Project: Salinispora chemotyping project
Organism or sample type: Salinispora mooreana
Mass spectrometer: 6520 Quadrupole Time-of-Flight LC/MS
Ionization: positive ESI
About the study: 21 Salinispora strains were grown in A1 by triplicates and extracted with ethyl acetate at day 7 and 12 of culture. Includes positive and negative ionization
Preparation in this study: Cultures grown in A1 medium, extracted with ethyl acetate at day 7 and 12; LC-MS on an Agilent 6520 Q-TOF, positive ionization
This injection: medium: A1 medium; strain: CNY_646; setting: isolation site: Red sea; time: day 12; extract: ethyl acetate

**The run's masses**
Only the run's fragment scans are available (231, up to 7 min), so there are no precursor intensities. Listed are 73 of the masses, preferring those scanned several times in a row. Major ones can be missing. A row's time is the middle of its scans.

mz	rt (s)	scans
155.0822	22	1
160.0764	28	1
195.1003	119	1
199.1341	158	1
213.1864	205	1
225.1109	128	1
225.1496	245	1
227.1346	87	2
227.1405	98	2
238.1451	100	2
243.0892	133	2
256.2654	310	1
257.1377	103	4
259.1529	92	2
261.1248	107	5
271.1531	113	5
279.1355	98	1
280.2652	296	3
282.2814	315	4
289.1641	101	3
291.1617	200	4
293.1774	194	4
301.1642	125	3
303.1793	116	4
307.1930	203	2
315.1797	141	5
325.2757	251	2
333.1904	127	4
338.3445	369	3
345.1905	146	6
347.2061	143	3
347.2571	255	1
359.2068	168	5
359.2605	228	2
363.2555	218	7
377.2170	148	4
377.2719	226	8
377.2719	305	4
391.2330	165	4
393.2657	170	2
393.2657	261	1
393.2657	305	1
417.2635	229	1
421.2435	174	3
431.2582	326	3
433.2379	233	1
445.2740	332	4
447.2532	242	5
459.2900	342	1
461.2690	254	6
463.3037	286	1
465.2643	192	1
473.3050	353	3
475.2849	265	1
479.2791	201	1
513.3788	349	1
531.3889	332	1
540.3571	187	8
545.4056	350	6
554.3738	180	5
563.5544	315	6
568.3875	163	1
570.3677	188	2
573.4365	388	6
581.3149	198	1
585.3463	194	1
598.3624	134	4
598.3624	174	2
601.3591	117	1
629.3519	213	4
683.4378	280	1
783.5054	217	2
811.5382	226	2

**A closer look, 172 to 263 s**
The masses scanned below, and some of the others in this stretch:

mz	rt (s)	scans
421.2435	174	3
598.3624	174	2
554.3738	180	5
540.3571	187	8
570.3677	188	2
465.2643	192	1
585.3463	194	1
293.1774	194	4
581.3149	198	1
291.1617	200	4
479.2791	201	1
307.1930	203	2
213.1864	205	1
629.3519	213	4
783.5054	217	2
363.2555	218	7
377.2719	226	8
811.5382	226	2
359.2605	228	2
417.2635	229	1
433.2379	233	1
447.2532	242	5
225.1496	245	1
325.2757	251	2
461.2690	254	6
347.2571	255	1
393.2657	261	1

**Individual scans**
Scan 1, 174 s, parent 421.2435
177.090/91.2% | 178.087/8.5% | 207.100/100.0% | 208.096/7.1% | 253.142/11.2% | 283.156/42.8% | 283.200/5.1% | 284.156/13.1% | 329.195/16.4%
Likely COCOCN(COC)c1nc(N(COC)COC)nc(N(COC)COC)n1 (C16H32N6O7, [M+H]+).
Chance of each structure for C16H32N6O7 [M+H]+: 0.76 COCOCN(COC)c1nc(N(COC)COC)nc(N(COC)COC)n1; 0.24 something else
Assigned peaks: 207.100 C12H15O3+; 208.096 C11H14NO3+

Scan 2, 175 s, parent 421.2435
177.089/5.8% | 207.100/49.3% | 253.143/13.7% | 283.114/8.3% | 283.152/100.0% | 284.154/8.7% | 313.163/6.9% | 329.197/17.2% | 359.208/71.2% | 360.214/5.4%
Likely COCOCN(COC)c1nc(N(COC)COC)nc(N(COC)COC)n1 (C16H32N6O7, [M+H]+). Class: Organonitrogen compounds.
Chance of each structure for C16H32N6O7 [M+H]+: 0.74 COCOCN(COC)c1nc(N(COC)COC)nc(N(COC)COC)n1; 0.26 something else
Assigned peaks: 177.089 C7H9N6+; 207.100 C12H15O3+

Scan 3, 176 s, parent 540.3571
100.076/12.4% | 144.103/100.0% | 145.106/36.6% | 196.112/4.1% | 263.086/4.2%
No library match. Formula: undetermined. Small ions: 144.103 C7H14NO2+, 100.076 C5H10NO+.

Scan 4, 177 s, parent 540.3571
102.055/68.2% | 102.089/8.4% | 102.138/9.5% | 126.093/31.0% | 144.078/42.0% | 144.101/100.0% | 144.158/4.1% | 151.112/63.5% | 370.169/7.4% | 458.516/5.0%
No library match. Ranked ion formulas (unconfirmed): C26H56NO6P2+ 0.11. Small ions: 102.055 C4H8NO2+.

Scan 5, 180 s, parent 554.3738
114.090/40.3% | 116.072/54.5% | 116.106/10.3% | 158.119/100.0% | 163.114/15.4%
Best ion formula, uncertain: C30H52NO8+. This scan alone may not settle the call. Some main peaks are unassigned, so the spectrum may be mixed.

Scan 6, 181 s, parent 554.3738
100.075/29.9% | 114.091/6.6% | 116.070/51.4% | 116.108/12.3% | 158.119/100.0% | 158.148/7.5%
Best ion formula, uncertain: C30H52NO8+. This scan alone may not settle the call.

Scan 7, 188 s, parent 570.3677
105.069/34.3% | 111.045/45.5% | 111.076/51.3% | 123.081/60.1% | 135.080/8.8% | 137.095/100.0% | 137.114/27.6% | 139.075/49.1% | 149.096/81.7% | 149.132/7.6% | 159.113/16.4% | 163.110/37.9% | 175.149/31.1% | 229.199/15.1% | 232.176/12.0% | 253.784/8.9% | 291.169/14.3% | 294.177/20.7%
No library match. Formula: undetermined. Small ions: 149.132 C11H17+, 123.081 C8H11O+, 111.045 C6H7O2+, 105.069 C8H9+.

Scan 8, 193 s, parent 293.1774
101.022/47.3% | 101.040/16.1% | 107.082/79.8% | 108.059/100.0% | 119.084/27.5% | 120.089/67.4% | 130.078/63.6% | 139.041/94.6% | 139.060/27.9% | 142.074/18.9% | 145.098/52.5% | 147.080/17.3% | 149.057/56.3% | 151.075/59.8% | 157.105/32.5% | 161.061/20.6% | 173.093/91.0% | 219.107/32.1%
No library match. Formula: undetermined.

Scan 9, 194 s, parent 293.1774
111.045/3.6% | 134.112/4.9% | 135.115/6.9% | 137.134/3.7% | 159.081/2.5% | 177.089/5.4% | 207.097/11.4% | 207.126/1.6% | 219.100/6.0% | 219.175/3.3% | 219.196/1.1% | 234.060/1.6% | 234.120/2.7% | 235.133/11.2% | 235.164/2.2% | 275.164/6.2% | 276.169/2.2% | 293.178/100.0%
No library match. Formula: undetermined. Neutral losses: H2O to 275.164, C2H2O3 to 219.175. Small ions: 111.045 C6H7O2+.

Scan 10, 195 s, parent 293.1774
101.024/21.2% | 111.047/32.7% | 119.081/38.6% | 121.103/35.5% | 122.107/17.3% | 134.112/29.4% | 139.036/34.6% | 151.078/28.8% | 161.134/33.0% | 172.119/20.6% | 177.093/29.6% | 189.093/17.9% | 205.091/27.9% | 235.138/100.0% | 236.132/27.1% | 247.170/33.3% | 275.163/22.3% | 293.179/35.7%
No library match. Formula: undetermined. Neutral losses: CH2O2 to 247.170, C5H8O4 to 161.134.

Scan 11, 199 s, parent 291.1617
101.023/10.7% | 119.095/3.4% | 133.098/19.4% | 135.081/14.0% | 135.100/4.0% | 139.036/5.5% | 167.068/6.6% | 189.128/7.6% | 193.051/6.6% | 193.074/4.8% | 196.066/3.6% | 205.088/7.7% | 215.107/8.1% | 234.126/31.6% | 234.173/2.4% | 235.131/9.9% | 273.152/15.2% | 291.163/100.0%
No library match. Formula: undetermined. Small ions: 135.100 C6H15O3+, 101.023 C4H5O3+.

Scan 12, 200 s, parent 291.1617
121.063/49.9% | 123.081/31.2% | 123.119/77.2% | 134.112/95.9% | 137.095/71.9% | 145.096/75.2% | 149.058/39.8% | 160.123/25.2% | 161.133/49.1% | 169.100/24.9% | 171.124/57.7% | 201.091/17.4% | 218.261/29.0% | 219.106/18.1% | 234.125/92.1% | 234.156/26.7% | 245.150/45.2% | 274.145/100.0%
Best ion formula, uncertain: C17H23O4+. This scan alone may not settle the call. Some main peaks are unassigned, so the spectrum may be mixed.

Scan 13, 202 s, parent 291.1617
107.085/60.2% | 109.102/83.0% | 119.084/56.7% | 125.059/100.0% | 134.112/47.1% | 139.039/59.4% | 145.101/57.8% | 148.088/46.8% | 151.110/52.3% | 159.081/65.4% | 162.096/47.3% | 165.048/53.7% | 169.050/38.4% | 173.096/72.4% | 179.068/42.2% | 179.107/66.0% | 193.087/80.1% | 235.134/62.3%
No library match. Formula: undetermined. Small ions: 145.101 C11H13+, 109.102 C8H13+, 107.085 C8H11+.

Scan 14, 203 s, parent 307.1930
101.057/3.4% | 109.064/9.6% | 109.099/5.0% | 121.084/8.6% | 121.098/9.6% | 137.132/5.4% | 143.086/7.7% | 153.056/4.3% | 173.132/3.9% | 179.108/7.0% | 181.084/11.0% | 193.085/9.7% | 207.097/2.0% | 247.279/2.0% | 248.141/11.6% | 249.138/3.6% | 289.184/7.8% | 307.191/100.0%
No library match. Ranked ion formulas (unconfirmed): C18H27O4+ 0.77. If right, neutral C18H26O4, [M+H]+. Assuming C18H27O4+: assigned product ions: 193.085 C11H13O3+, 181.084 C10H13O3+, 173.132 C13H17+, 153.056 C8H9O3+, 143.086 C11H11+, 137.132 C10H17+, 109.064 C7H9O+.

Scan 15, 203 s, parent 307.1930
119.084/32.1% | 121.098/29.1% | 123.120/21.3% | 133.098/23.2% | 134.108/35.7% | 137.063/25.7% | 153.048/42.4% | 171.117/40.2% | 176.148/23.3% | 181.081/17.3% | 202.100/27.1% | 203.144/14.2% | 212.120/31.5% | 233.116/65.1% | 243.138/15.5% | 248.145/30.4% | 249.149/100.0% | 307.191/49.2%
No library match. Formula: undetermined. Small ions: 171.117 C13H15+.

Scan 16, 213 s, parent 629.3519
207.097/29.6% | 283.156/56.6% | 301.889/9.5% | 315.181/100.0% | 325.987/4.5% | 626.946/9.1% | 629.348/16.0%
The ion at 315.181 would be the monomer if this is a proton-bound dimer. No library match. Ranked ion formulas (unconfirmed): C28H57N2O9S2+ 0.55.

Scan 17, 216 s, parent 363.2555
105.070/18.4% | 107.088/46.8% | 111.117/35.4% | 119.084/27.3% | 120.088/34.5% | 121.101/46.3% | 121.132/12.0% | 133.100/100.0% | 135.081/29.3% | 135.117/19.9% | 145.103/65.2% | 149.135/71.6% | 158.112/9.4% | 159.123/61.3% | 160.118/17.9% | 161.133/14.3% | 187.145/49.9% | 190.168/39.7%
Best ion formula, uncertain: C22H35O4+. Some main peaks are unassigned, so the spectrum may be mixed.

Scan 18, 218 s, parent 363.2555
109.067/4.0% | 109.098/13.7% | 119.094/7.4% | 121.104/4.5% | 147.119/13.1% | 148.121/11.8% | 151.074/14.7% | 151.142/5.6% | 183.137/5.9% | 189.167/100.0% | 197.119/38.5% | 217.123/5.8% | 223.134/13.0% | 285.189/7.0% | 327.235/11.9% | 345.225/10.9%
Best ion formula, uncertain: C22H35O4+. This scan alone may not settle the call. Some main peaks are unassigned, so the spectrum may be mixed.

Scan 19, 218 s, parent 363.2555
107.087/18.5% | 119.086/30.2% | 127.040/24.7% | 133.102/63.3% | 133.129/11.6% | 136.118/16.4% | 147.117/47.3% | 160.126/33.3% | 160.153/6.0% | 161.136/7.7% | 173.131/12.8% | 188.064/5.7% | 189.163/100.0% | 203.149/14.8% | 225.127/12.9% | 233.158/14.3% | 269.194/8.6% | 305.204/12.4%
Best ion formula, uncertain: C22H35O4+.
Assigned peaks: 119.086 C9H11+; 127.040 C6H7O3+; 133.102 C10H13+; 147.117 C11H15+; 189.163 C14H21+ loss of C8H14O4

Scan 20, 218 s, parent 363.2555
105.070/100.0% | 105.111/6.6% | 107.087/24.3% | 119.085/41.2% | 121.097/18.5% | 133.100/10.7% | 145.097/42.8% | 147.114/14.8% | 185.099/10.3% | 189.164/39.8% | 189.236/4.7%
The ion is C22H35O4+.
Assigned peaks: 105.070 C8H9+; 119.085 C9H11+; 189.164 C14H21+ loss of C8H14O4

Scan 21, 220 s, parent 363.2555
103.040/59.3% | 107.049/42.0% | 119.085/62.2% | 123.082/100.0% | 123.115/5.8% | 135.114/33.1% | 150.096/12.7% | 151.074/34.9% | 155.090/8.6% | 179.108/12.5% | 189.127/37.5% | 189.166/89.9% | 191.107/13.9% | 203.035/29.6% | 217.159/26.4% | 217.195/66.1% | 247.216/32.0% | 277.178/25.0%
Best ion formula, uncertain: C22H35O4+. This scan alone may not settle the call.

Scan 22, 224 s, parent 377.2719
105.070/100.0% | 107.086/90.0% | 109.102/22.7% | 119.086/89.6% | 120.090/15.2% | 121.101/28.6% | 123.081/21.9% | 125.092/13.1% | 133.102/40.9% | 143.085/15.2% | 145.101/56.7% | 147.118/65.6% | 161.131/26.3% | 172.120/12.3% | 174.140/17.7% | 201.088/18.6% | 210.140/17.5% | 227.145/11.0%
Best ion formula, uncertain: C23H37O4+.
Assigned peaks: 105.070 C8H9+; 107.086 C8H11+; 119.086 C9H11+; 121.101 C9H13+; 123.081 C8H11O+; 133.102 C10H13+; 143.085 C11H11+; 145.101 C11H13+; 161.131 C12H17+; 174.140 C13H18+•

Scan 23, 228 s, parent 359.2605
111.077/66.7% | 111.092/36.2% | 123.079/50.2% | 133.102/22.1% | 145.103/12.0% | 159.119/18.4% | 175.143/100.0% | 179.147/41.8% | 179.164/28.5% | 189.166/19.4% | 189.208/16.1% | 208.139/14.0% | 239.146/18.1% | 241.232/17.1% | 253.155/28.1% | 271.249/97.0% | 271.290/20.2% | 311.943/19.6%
Best ion formula, uncertain: C23H35O3+. This ion alone may not settle the call. Some main peaks are unassigned, so the spectrum may be mixed.

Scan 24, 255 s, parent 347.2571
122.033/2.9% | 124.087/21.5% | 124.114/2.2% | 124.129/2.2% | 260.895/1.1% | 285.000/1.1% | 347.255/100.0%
Best ion formula, uncertain: C20H36NaO3+. This ion alone may not settle the call.

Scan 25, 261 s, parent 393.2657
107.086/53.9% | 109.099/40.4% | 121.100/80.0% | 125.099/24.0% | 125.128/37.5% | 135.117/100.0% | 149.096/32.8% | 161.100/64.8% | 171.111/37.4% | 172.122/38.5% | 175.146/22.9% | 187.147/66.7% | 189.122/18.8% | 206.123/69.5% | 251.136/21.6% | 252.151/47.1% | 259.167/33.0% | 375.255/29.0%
The ion is C23H37O5+. Some main peaks are unassigned, so the spectrum may be mixed.

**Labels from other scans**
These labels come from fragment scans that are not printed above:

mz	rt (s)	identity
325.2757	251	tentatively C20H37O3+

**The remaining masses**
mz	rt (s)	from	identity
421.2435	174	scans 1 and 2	likely COCOCN(COC)c1nc(N(COC)COC)nc(N(COC)COC)n1, C16H32N6O7 [M+H]+, usually a lab contaminant
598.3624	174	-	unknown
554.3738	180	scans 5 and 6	tentatively C30H52NO8+ (the spectrum may be mixed)
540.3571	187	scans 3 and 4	unknown
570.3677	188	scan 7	unknown
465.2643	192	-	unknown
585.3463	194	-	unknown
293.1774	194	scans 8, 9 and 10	unknown
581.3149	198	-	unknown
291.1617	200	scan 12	tentatively C17H23O4+ (the spectrum may be mixed)
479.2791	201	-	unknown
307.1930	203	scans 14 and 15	unknown
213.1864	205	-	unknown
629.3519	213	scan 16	unknown
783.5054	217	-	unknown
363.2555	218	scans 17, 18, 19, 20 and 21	tentatively C22H35O4+ (the spectrum may be mixed)
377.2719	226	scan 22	tentatively C23H37O4+
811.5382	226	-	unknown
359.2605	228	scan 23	tentatively C23H35O3+ (the spectrum may be mixed)
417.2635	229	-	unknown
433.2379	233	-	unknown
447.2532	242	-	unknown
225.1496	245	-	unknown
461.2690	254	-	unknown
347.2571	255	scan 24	tentatively C20H36NaO3+
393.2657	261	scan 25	probably C23H37O5+ (the spectrum may be mixed)